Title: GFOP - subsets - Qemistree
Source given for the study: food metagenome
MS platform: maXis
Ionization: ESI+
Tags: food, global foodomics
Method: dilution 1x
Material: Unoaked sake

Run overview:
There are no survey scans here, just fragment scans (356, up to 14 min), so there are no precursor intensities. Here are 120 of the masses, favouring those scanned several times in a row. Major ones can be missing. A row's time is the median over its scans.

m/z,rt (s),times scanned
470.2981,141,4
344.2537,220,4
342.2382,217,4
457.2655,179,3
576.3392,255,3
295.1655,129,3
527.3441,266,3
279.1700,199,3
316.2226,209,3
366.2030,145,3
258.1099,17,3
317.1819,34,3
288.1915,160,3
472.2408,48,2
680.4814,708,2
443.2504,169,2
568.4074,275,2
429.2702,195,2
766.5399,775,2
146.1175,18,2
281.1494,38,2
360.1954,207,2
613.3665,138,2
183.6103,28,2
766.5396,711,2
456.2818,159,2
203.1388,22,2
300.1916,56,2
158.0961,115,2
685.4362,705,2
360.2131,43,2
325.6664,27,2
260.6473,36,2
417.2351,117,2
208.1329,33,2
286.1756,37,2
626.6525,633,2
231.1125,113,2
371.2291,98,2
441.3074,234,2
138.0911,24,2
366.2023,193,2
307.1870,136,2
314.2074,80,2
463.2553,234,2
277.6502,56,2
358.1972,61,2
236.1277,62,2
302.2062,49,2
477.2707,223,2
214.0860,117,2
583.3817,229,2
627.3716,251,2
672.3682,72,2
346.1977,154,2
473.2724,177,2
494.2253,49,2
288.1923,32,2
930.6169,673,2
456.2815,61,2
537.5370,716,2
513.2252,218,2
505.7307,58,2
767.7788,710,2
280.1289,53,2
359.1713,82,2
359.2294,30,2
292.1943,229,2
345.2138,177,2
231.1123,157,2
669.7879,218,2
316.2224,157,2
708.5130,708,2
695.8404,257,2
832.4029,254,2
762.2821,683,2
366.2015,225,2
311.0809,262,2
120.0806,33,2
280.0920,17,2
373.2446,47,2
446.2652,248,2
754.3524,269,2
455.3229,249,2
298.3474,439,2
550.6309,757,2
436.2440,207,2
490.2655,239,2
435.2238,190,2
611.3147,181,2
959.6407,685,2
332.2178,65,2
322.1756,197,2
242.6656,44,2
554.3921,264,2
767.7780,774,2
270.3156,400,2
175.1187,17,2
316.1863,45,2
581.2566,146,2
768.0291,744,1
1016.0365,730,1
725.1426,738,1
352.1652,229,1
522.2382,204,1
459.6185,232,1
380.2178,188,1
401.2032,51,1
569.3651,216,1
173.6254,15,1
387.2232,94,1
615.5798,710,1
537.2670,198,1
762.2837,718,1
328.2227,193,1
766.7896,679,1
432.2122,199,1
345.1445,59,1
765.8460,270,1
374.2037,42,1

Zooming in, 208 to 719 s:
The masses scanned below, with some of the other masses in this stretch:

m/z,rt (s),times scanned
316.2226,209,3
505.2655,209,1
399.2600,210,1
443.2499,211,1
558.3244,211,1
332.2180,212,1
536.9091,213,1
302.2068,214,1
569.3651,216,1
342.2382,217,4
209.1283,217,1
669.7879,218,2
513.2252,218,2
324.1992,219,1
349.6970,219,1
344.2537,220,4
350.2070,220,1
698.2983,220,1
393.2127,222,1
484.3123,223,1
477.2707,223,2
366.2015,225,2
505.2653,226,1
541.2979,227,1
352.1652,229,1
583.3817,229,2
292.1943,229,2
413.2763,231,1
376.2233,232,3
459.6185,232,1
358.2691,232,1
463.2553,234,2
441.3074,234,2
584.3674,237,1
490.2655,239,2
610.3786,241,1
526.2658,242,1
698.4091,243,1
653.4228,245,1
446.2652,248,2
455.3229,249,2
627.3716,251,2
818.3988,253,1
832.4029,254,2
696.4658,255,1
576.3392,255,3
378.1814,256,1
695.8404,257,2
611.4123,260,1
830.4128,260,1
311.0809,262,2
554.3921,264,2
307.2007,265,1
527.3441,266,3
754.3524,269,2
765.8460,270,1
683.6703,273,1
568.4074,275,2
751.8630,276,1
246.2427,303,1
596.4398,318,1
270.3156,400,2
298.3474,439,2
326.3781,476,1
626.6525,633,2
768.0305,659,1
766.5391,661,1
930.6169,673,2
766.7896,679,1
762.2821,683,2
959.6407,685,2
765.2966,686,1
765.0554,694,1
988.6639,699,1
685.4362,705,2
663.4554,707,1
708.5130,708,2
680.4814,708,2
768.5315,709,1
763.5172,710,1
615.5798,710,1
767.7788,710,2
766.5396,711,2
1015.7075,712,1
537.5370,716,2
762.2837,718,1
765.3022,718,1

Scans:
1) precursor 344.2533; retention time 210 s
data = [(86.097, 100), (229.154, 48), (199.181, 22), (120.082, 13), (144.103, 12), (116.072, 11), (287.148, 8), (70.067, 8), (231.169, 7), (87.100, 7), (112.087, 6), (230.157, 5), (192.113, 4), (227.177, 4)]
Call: C17H34N3O4+; most likely C17H33N3O4 as [M+H]+. No structure assigned. This scan alone may not settle the call.
Peaks:
199.181 C11H23N2O+
144.103 C7H14NO2+
120.082 C8H10N+
112.087 C5H10N3+
86.097 C5H12N+

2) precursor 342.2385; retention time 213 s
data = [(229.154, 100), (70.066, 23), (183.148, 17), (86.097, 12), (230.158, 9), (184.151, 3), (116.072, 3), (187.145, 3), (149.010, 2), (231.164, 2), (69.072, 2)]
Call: Ion formula C17H32N3O4+; adduct and structure open.

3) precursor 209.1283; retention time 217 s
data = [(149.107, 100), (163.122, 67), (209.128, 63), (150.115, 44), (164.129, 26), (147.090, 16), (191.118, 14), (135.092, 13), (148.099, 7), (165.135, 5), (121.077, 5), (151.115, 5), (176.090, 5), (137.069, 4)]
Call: Ion formula probably C11H17N2O2+. The call may need more than this one scan.
Peaks:
209.128 C11H17N2O2+ (precursor)
191.118 C11H15N2O+ loss of H2O
163.122 C10H15N2+ loss of CH2O2
150.115 C9H14N2+•
149.107 C9H13N2+ loss of C2H4O2
135.092 C8H11N2+ loss of C3H6O2
121.077 C7H9N2+ loss of C4H8O2

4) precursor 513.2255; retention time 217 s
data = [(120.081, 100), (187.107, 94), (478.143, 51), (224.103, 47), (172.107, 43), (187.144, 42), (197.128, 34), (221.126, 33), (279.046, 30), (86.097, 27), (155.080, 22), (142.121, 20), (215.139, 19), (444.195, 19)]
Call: By mass alone: 120.081 C8H10N+, 86.097 C5H12N+. Often a marker: 120.081 (phenylalanine immonium), 86.097 (leucine or isoleucine immonium); isomers are possible. Formula: undetermined. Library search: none.

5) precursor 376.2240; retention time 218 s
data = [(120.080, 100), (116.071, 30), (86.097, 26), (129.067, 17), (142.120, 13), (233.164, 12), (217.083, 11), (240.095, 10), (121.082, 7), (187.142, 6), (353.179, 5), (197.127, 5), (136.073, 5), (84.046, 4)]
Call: By mass alone: 120.080 C8H10N+, 116.071 C5H10NO2+, 86.097 C5H12N+. Often a marker: 120.080 (phenylalanine immonium), 86.097 (leucine or isoleucine immonium); isomers are possible. Formula: undetermined. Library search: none.

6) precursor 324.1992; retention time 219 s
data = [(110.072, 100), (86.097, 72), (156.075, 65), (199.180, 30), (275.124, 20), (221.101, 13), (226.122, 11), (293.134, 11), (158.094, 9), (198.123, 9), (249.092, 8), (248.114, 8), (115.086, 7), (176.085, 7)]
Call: By mass alone: 115.086 C5H11N2O+, 86.097 C5H12N+. Often a marker: 86.097 (leucine or isoleucine immonium); isomers are possible. Formula: undetermined. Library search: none.

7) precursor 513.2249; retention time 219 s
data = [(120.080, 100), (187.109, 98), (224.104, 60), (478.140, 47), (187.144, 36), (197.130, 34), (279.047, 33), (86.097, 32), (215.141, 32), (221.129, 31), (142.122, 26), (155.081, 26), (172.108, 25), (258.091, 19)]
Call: By mass alone: 172.108 C7H14N3O2+, 155.081 C7H11N2O2+, 86.097 C5H12N+. Often a marker: 86.097 (leucine or isoleucine immonium); isomers are possible. Formula: undetermined. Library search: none.

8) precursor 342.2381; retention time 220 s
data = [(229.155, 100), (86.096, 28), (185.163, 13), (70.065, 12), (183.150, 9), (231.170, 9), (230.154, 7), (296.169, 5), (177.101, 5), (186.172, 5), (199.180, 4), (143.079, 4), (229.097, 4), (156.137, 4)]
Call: diprotin A, CCC(C)C(N)C(=O)N1CCCC1C(=O)NC(C(=O)O)C(C)CC or a close isomer (C17H31N3O4, [M+H]+).
Chance of each structure for C17H31N3O4 [M+H]+:
14% diprotin A, CCC(C)C(N)C(=O)N1CCCC1C(=O)NC(C(=O)O)C(C)CC
4% Leu-Pro-Ile, CCC(C)C(NC(=O)C1CCCN1C(=O)C(N)CC(C)C)C(=O)O
4% Ile-Pro-Leu, CCC(C)C(N)C(=O)N1CCCC1C(=O)NC(CC(C)C)C(=O)O
78% not listed
Peaks:
231.170 C11H23N2O3+
230.154 C15H20NO+
229.155 C11H21N2O3+
183.150 C10H19N2O+
86.096 C5H12N+
70.065 C4H8N+

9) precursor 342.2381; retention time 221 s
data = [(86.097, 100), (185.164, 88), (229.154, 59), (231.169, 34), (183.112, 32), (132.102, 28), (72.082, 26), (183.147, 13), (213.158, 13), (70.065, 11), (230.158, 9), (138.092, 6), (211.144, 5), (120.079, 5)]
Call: C17H32N3O4+; most likely C17H31N3O4 as [M+H]+. No structure assigned. Likely class: Carboxylic acids and derivatives.
Peaks:
229.154 C11H21N2O3+
211.144 C11H19N2O2+
185.164 C10H21N2O+
183.112 C9H15N2O2+
138.092 C8H12NO+
132.102 C6H14NO2+
86.097 C5H12N+
72.082 C4H10N+
70.065 C4H8N+

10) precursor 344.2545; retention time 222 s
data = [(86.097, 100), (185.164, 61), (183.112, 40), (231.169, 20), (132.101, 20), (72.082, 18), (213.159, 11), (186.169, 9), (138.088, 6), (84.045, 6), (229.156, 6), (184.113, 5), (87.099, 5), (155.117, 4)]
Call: C17H34N3O4+; most likely C17H33N3O4 as [M+H]+. No structure assigned.
Peaks:
185.164 C10H21N2O+
183.112 C9H15N2O2+
138.088 C3H12N3O3+
132.101 C6H14NO2+
86.097 C5H12N+
84.045 C4H6NO+

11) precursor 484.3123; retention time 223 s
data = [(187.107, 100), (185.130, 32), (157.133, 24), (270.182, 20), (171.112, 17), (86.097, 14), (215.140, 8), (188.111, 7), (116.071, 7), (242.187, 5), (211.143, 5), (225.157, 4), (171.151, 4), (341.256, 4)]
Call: Ion formula probably C23H42N5O6+.
Peaks:
270.182 C13H24N3O3+
242.187 C12H24N3O2+
215.140 C10H19N2O3+
187.107 C8H15N2O3+
157.133 C8H17N2O+
116.071 C5H10NO2+
86.097 C5H12N+

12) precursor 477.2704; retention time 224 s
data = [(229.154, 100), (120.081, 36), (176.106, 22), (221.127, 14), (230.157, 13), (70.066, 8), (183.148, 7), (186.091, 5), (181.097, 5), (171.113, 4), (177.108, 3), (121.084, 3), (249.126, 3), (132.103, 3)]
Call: Ion formula C24H37N4O6+; adduct and structure open.
Peaks:
229.154 C11H21N2O3+
186.091 C12H12NO+
181.097 C9H13N2O2+
176.106 C9H12N4+•
120.081 C8H10N+
70.066 C4H8N+

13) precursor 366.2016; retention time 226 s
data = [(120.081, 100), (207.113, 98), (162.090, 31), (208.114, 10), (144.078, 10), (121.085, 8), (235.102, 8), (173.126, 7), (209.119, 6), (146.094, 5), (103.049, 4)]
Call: C18H28N3O5+; most likely C18H27N3O5 as [M+H]+. No structure assigned.
Chance of each structure for C18H27N3O5 [M+H]+:
23% Ser-Phe-Leu, CC(C)CC(NC(=O)C(Cc1ccccc1)NC(=O)C(N)CO)C(=O)O
15% Ser-Phe-Ile, CCC(C)C(NC(=O)C(Cc1ccccc1)NC(=O)C(N)CO)C(=O)O
62% not listed
Peaks:
207.113 C11H15N2O2+
120.081 C8H10N+
103.049 C3H7N2O2+

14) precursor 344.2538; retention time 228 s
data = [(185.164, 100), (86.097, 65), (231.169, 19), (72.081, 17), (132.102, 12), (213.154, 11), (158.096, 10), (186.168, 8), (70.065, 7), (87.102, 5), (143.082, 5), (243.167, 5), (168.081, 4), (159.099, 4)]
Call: C17H34N3O4+; most likely C17H33N3O4 as [M+H]+. No structure assigned.
Chance of each structure for C17H33N3O4 [M+H]+:
6% Val-Ile-Ile, CCC(C)C(NC(=O)C(NC(=O)C(N)C(C)C)C(C)CC)C(=O)O
4% Val-Ile-Leu, CCC(C)C(NC(=O)C(N)C(C)C)C(=O)NC(CC(C)C)C(=O)O
3% Val-Leu-Ile, CCC(C)C(NC(=O)C(CC(C)C)NC(=O)C(N)C(C)C)C(=O)O
87% not listed
Peaks:
185.164 C10H21N2O+
168.081 C12H10N+
158.096 C11H12N+
143.082 C6H11N2O2+
132.102 C6H14NO2+
86.097 C5H12N+
72.081 C4H10N+
70.065 C4H8N+

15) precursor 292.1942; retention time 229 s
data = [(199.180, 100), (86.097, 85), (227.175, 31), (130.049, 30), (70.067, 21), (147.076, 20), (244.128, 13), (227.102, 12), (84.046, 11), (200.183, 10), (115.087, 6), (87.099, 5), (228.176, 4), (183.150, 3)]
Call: By mass alone: 86.097 C5H12N+. Often a marker: 86.097 (leucine or isoleucine immonium); isomers are possible. Formula: undetermined. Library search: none.

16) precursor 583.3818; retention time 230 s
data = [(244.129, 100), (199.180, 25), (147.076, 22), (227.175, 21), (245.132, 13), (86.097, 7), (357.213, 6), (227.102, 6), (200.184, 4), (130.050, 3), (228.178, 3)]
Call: C28H51N6O7+; most likely C28H50N6O7 as [M+H]+. No structure assigned. Likely class: Polypeptides.
Chance of each structure for C28H50N6O7 [M+H]+:
4% CCC(C)C(N)C(=O)NC(C(=O)NC(C(=O)N1CCCC1C(=O)NC(CCC(N)=O)C(=O)O)C(C)CC)C(C)CC (in silico)
3% CCC(C)C(NC(=O)C(N)CC(C)C)C(=O)NC(C(=O)N1CCCC1C(=O)NC(CCC(N)=O)C(=O)O)C(C)CC (in silico)
3% CC(C)CC(N)C(=O)NC(CC(C)C)C(=O)NC(CC(C)C)C(=O)N1CCCC1C(=O)NC(CCC(N)=O)C(=O)O
90% not listed
Peaks:
357.213 C16H29N4O5+
244.129 C10H18N3O4+
227.175 C12H23N2O2+
227.102 C10H15N2O4+
199.180 C11H23N2O+
147.076 C5H11N2O3+
86.097 C5H12N+

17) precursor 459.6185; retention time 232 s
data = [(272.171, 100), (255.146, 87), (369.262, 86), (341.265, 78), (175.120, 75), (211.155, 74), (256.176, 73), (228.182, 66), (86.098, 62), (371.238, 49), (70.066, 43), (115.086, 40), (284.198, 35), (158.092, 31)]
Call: By mass alone: 158.092 C6H12N3O2+. Formula: undetermined. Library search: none.

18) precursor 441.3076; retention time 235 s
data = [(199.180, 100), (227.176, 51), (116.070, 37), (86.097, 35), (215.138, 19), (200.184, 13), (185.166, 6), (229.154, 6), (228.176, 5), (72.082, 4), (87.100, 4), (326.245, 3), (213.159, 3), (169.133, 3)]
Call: C22H41N4O5+; most likely C22H40N4O5 as [M+H]+. No structure assigned.
Peaks:
229.154 C11H21N2O3+
227.176 C12H23N2O2+
215.138 C10H19N2O3+
199.180 C11H23N2O+
116.070 C5H10NO2+
86.097 C5H12N+

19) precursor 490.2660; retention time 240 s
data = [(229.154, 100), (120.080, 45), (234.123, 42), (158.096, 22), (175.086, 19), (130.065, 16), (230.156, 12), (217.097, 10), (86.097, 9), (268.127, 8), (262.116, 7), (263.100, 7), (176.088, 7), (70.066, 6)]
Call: C24H36N5O6+; most likely C24H35N5O6 as [M+H]+. No structure assigned.
Chance of each structure for C24H35N5O6 [M+H]+:
6% CCC(C)C(NC(=O)C1CCCN1C(=O)C(Cc1ccccc1)NC(=O)C(N)CC(N)=O)C(=O)O (in silico)
4% CC(C)CC(NC(=O)C1CCCN1C(=O)C(Cc1ccccc1)NC(=O)C(N)CC(N)=O)C(=O)O (in silico)
90% not listed
Peaks:
234.123 C12H16N3O2+
217.097 C12H13N2O2+
175.086 C10H11N2O+
158.096 C11H12N+
130.065 C9H8N+
120.080 C8H10N+
86.097 C5H12N+
70.066 C4H8N+

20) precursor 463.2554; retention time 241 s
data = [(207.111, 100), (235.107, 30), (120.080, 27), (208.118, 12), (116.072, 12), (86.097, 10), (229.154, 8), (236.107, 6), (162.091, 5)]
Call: Ion formula C23H35N4O6+; adduct and structure open.
Peaks:
236.107 C16H14NO+
229.154 C11H21N2O3+
120.080 C8H10N+
86.097 C5H12N+

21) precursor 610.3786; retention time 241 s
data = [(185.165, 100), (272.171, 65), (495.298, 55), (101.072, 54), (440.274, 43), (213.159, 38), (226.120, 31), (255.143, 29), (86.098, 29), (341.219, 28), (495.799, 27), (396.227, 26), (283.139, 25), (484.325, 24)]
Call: By mass alone: 101.072 C4H9N2O+. Formula: undetermined. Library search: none.

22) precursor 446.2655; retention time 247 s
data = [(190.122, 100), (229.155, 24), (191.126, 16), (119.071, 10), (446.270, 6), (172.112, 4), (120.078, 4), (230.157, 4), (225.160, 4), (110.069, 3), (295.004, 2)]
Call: Ion formula probably C24H36N3O5+.
Peaks:
446.270 C24H36N3O5+ (precursor)
229.155 C11H21N2O3+
190.122 C12H16NO+
172.112 C12H14N+
120.078 C3H10N3O2+
119.071 C5H11O3+

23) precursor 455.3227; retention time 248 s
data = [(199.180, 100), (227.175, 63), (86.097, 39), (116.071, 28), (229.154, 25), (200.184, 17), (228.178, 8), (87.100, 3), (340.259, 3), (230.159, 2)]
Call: Ion formula C23H43N4O5+; adduct and structure open.
Peaks:
229.154 C11H21N2O3+
227.175 C12H23N2O2+
199.180 C11H23N2O+
116.071 C5H10NO2+
86.097 C5H12N+

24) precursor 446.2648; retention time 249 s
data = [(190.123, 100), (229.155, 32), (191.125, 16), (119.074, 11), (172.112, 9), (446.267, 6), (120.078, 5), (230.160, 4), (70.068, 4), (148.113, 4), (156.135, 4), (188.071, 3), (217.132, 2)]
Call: Ion formula probably C24H36N3O5+.
Peaks:
446.267 C24H36N3O5+ (precursor)
229.155 C11H21N2O3+
190.123 C12H16NO+
172.112 C12H14N+
119.074 C8H9N+•

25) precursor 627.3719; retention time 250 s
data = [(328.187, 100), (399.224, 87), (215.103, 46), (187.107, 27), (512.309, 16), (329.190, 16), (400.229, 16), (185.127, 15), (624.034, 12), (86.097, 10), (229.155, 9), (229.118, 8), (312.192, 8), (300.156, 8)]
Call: C29H51N6O9+; most likely C29H50N6O9 as [M+H]+. No structure assigned.
Peaks:
512.309 C24H42N5O7+
399.224 C18H31N4O6+
328.187 C15H26N3O5+
312.192 C15H26N3O4+
300.156 C13H22N3O5+
229.155 C11H21N2O3+
229.118 C10H17N2O4+
215.103 C9H15N2O4+
187.107 C8H15N2O3+
86.097 C5H12N+

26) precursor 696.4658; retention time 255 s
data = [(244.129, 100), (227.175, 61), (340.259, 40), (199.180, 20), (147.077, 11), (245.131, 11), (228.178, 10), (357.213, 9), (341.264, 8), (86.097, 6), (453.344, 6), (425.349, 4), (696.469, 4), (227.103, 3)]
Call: By mass alone: 147.077 C5H11N2O3+, 86.097 C5H12N+. Formula: undetermined. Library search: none.

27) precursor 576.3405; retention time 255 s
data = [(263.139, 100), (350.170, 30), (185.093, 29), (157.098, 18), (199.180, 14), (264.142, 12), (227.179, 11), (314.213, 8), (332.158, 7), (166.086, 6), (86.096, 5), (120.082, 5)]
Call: C29H46N5O7+; most likely C29H45N5O7 as [M+H]+. No structure assigned.
Peaks:
350.170 C17H24N3O5+
332.158 C12H22N5O6+
263.139 C14H19N2O3+
227.179 C17H23+
199.180 C11H23N2O+
185.093 C8H13N2O3+
166.086 C9H12NO2+
157.098 C7H13N2O2+
120.082 C8H10N+
86.096 C5H12N+

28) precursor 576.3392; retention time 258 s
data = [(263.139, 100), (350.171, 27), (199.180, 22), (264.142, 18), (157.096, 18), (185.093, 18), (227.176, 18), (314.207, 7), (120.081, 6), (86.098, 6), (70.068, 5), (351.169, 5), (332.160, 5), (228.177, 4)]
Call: C29H46N5O7+; most likely C29H45N5O7 as [M+H]+. No structure assigned.
Peaks:
350.171 C17H24N3O5+
332.160 C17H22N3O4+
314.207 C15H28N3O4+
263.139 C14H19N2O3+
227.176 C12H23N2O2+
199.180 C11H23N2O+
185.093 C8H13N2O3+
120.081 C8H10N+

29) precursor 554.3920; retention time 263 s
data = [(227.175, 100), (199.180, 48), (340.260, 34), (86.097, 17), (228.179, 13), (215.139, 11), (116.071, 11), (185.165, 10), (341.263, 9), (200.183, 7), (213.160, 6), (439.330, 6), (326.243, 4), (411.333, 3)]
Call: By mass alone: 116.071 C5H10NO2+, 86.097 C5H12N+. Often a marker: 86.097 (leucine or isoleucine immonium); isomers are possible. Formula: undetermined. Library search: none.

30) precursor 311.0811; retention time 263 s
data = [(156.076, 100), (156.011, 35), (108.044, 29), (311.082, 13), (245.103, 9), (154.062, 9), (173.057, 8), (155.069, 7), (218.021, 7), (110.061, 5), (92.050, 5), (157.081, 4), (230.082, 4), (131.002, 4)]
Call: [M+H]+ of C12H14N4O4S, probably Sulfadimethoxine, COc1cc(NS(=O)(=O)c2ccc(N)cc2)nc(OC)n1.
Chance of each structure for C12H14N4O4S [M+H]+:
78% Sulfadimethoxine, COc1cc(NS(=O)(=O)c2ccc(N)cc2)nc(OC)n1
9% sulphamoprine, COc1cc(OC)nc(NS(=O)(=O)c2ccc(N)cc2)n1
5% Sulfadoxine, COc1ncnc(NS(=O)(=O)c2ccc(N)cc2)c1OC
8% not listed
Peaks:
311.082 C12H15N4O4S+ (precursor)
245.103 C12H13N4O2+ loss of H2O2S
173.057 C6H9N2O4+
156.076 C6H10N3O2+ (piece *Nc1cc(OC)nc(OC)n1)
156.011 C6H6NO2S+ (piece *S(=O)(=O)c1ccc(N)cc1)
154.062 C6H8N3O2+ (piece *Nc1cc(OC)nc(OC)n1)
108.044 C6H6NO+
92.050 C6H6N+ (piece *c1ccc(N)cc1)

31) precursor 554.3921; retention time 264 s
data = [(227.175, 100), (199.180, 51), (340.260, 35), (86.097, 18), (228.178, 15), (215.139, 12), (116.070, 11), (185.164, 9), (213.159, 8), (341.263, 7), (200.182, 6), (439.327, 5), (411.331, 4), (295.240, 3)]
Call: By mass alone: 116.070 C5H10NO2+, 86.097 C5H12N+. Often a marker: 86.097 (leucine or isoleucine immonium); isomers are possible. Formula: undetermined. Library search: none.

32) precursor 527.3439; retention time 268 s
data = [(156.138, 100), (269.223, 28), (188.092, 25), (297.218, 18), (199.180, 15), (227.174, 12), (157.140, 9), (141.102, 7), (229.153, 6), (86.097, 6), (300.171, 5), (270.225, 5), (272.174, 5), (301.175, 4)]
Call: By mass alone: 141.102 C7H13N2O+, 86.097 C5H12N+. Formula: undetermined. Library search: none.

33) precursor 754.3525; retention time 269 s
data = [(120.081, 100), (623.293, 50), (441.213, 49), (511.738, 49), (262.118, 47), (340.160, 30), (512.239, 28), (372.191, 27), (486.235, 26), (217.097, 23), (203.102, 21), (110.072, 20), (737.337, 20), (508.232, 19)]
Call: By mass alone: 120.081 C8H10N+. Often a marker: 120.081 (phenylalanine immonium); isomers are possible. Formula: undetermined. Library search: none.

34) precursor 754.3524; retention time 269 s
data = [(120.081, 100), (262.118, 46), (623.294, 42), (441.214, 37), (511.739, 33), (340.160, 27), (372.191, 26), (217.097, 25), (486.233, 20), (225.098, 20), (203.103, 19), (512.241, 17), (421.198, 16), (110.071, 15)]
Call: By mass alone: 120.081 C8H10N+, 110.071 C5H8N3+. Often a marker: 120.081 (phenylalanine immonium), 110.071 (histidine immonium); isomers are possible. Formula: undetermined. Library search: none.

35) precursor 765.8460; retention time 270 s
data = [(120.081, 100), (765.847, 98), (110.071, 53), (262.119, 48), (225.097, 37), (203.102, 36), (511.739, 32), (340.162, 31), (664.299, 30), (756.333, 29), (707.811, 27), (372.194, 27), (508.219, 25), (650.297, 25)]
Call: By mass alone: 120.081 C8H10N+, 110.071 C5H8N3+. Often a marker: 120.081 (phenylalanine immonium), 110.071 (histidine immonium); isomers are possible. Formula: undetermined. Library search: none.

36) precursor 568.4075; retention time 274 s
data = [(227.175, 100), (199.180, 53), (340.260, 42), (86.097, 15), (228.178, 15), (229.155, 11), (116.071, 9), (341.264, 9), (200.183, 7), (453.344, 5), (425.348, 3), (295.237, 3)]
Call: C29H54N5O6+; most likely C29H53N5O6 as [M+H]+. No structure assigned.
Chance of each structure for C29H53N5O6 [M+H]+:
7% CCC(C)C(N)C(=O)NC(CC(C)C)C(=O)NC(C(=O)NC(C(=O)N1CCCC1C(=O)O)C(C)CC)C(C)CC (in silico)
3% CCC(C)C(NC(=O)C(CC(C)C)NC(=O)C(N)CC(C)C)C(=O)NC(CC(C)C)C(=O)N1CCCC1C(=O)O (in silico)
90% not listed
Peaks:
453.344 C24H45N4O4+
340.260 C18H34N3O3+
229.155 C11H21N2O3+
227.175 C12H23N2O2+
199.180 C11H23N2O+
116.071 C5H10NO2+
86.097 C5H12N+

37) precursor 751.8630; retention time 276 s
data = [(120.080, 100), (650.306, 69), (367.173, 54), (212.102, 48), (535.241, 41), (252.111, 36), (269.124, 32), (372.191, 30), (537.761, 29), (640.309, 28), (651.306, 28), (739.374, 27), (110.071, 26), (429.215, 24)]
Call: By mass alone: 120.080 C8H10N+, 110.071 C5H8N3+. Often a marker: 120.080 (phenylalanine immonium), 110.071 (histidine immonium); isomers are possible. Formula: undetermined. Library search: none.

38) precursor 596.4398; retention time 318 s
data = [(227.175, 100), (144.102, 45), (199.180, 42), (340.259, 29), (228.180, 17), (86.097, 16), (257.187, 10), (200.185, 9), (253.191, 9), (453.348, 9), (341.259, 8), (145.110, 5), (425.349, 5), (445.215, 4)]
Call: By mass alone: 144.102 C7H14NO2+, 86.097 C5H12N+. Often a marker: 86.097 (leucine or isoleucine immonium); isomers are possible. Formula: undetermined. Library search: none.

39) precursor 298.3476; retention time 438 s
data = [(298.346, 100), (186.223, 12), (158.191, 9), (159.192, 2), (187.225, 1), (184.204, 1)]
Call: Ion formula C20H44N+; adduct and structure open. Likely class: Organonitrogen compounds.
Peaks:
298.346 C20H44N+ (precursor)
186.223 C12H28N+
158.191 C10H24N+

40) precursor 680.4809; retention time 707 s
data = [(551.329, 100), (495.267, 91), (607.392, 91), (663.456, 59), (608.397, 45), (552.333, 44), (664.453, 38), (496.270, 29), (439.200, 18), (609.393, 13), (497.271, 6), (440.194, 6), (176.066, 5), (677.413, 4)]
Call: [M+NH4]+ of C42H63O4P, probably Tris(2,4-di-tert-butylphenyl)phosphate, CC(C)(C)c1ccc(OP(=O)(Oc2ccc(C(C)(C)C)cc2C(C)(C)C)Oc2ccc(C(C)(C)C)cc2C(C)(C)C)c(C(C)(C)C)c1.
Chance of each structure for C42H63O4P [M+NH4]+:
80% Tris(2,4-di-tert-butylphenyl)phosphate, CC(C)(C)c1ccc(OP(=O)(Oc2ccc(C(C)(C)C)cc2C(C)(C)C)Oc2ccc(C(C)(C)C)cc2C(C)(C)C)c(C(C)(C)C)c1
20% not listed
Peaks:
663.456 C42H64O4P+ loss of NH3
607.392 C38H56O4P+ loss of C4H11N
551.329 C34H48O4P+
495.267 C30H40O4P+

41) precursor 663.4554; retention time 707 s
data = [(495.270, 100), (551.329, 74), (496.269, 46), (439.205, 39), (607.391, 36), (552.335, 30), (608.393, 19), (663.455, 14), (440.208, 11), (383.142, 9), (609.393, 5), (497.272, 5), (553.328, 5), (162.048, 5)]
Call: Elutes with scan 40, and the two masses fit one molecule, C42H63O4P, as [M+NH4]+ there and [M+H]+ here. [M+H]+, C42H63O4P, CC(C)(C)c1ccc(OP(=O)(Oc2ccc(C(C)(C)C)cc2C(C)(C)C)Oc2ccc(C(C)(C)C)cc2C(C)(C)C)c(C(C)(C)C)c1, Tris(2,4-di-tert-butylphenyl)phosphate [level 2].
Peaks:
663.455 C42H64O4P+ (precursor)
607.391 C38H56O4P+ loss of C4H8
551.329 C34H48O4P+
439.205 C26H32O4P+
383.142 C22H24O4P+

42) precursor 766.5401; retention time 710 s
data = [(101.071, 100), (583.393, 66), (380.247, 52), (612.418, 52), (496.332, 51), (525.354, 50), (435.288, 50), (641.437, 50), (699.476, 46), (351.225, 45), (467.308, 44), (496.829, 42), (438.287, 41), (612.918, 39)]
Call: By mass alone: 101.071 C4H9N2O+. Formula: undetermined. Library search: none.

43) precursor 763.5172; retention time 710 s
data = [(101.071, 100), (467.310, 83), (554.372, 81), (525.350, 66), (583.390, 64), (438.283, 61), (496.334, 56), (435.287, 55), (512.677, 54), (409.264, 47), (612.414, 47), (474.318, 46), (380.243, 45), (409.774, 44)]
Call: By mass alone: 101.071 C4H9N2O+. Formula: undetermined. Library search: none.

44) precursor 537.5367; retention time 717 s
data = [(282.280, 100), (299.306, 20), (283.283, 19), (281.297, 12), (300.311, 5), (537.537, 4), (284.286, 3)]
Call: [M+H]+ of C34H68N2O2; a weak lead is N-[2-(hexadecanoylamino)ethyl]hexadecanamide, CCCCCCCCCCCCCCCC(=O)NCCNC(=O)CCCCCCCCCCCCCCC or something close to it. This scan alone may not settle the call.
Peaks:
537.537 C34H69N2O2+ (precursor)
299.306 C18H39N2O+
282.280 C18H36NO+

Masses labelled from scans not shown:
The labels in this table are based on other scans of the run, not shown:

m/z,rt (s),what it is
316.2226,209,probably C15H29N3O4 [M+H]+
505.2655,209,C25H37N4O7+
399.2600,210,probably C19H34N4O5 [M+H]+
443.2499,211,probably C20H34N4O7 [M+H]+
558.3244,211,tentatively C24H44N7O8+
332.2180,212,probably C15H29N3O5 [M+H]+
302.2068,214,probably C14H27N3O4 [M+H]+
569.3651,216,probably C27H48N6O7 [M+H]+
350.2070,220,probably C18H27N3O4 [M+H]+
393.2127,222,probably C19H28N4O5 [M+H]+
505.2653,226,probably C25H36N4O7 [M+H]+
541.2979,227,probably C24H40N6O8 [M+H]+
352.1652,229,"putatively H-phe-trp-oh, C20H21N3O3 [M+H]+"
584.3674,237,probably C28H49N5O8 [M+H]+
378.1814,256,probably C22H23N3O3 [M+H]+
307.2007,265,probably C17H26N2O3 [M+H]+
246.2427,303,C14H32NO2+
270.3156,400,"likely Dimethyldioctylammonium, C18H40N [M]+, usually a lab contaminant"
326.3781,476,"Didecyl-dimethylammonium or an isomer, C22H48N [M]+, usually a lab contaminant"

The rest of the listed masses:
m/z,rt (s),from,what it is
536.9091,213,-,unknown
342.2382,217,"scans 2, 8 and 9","diprotin A or an isomer, C17H31N3O4 [M+H]+"
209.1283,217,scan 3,tentatively C11H17N2O2+
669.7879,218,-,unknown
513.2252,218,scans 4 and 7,unknown
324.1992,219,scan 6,unknown
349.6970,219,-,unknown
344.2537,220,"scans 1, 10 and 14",probably C17H33N3O4 [M+H]+
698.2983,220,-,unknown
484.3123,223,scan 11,tentatively C23H42N5O6+
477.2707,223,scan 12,C24H37N4O6+
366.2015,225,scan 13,probably C18H27N3O5 [M+H]+
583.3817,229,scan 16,probably C28H50N6O7 [M+H]+
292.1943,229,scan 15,unknown
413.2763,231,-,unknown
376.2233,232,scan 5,unknown
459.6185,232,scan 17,unknown
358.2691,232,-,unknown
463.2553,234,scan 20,C23H35N4O6+
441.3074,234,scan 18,probably C22H40N4O5 [M+H]+
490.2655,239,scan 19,probably C24H35N5O6 [M+H]+
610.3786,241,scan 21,unknown
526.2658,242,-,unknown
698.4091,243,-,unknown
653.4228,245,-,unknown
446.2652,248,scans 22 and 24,tentatively C24H36N3O5+
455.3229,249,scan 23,C23H43N4O5+
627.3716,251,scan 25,probably C29H50N6O9 [M+H]+
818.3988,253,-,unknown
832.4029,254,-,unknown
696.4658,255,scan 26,unknown
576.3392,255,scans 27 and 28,probably C29H45N5O7 [M+H]+
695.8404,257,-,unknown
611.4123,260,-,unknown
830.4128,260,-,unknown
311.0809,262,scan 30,"likely Sulfadimethoxine, C12H14N4O4S [M+H]+, often an added standard"
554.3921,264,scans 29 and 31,unknown
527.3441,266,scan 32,unknown
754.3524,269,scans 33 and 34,unknown
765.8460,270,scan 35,unknown
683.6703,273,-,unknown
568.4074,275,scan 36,probably C29H53N5O6 [M+H]+
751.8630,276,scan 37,unknown
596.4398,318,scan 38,unknown
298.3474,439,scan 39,C20H44N+
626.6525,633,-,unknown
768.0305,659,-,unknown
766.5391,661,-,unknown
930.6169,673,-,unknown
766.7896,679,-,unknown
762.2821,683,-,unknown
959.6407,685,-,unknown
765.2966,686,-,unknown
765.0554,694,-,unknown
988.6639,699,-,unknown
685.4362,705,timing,"probably [M+Na]+ of the molecule that gives 663.4554 (putatively Tris(2,4-di-tert-butylphenyl)phosphate), usually a lab contaminant"
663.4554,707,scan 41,"putatively Tris(2,4-di-tert-butylphenyl)phosphate, C42H63O4P [M+H]+, usually a lab contaminant"
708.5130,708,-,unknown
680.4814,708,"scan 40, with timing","probably [M+NH4]+ of the molecule that gives 663.4554 (putatively Tris(2,4-di-tert-butylphenyl)phosphate), usually a lab contaminant"
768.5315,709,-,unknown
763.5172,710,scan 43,unknown
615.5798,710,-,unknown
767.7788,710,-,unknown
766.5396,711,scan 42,unknown
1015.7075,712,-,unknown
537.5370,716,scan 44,"tentatively N-[2-(hexadecanoylamino)ethyl]hexadecanamide or an isomer, C34H68N2O2 [M+H]+, usually a lab contaminant"
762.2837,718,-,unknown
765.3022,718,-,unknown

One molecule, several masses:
- At 707 s, 3 masses probably come from one molecule, putatively Tris(2,4-di-tert-butylphenyl)phosphate (C42H63O4P), usually a lab contaminant: 663.4554 [M+H]+, 685.4362 [M+Na]+ and 680.4814 [M+NH4]+.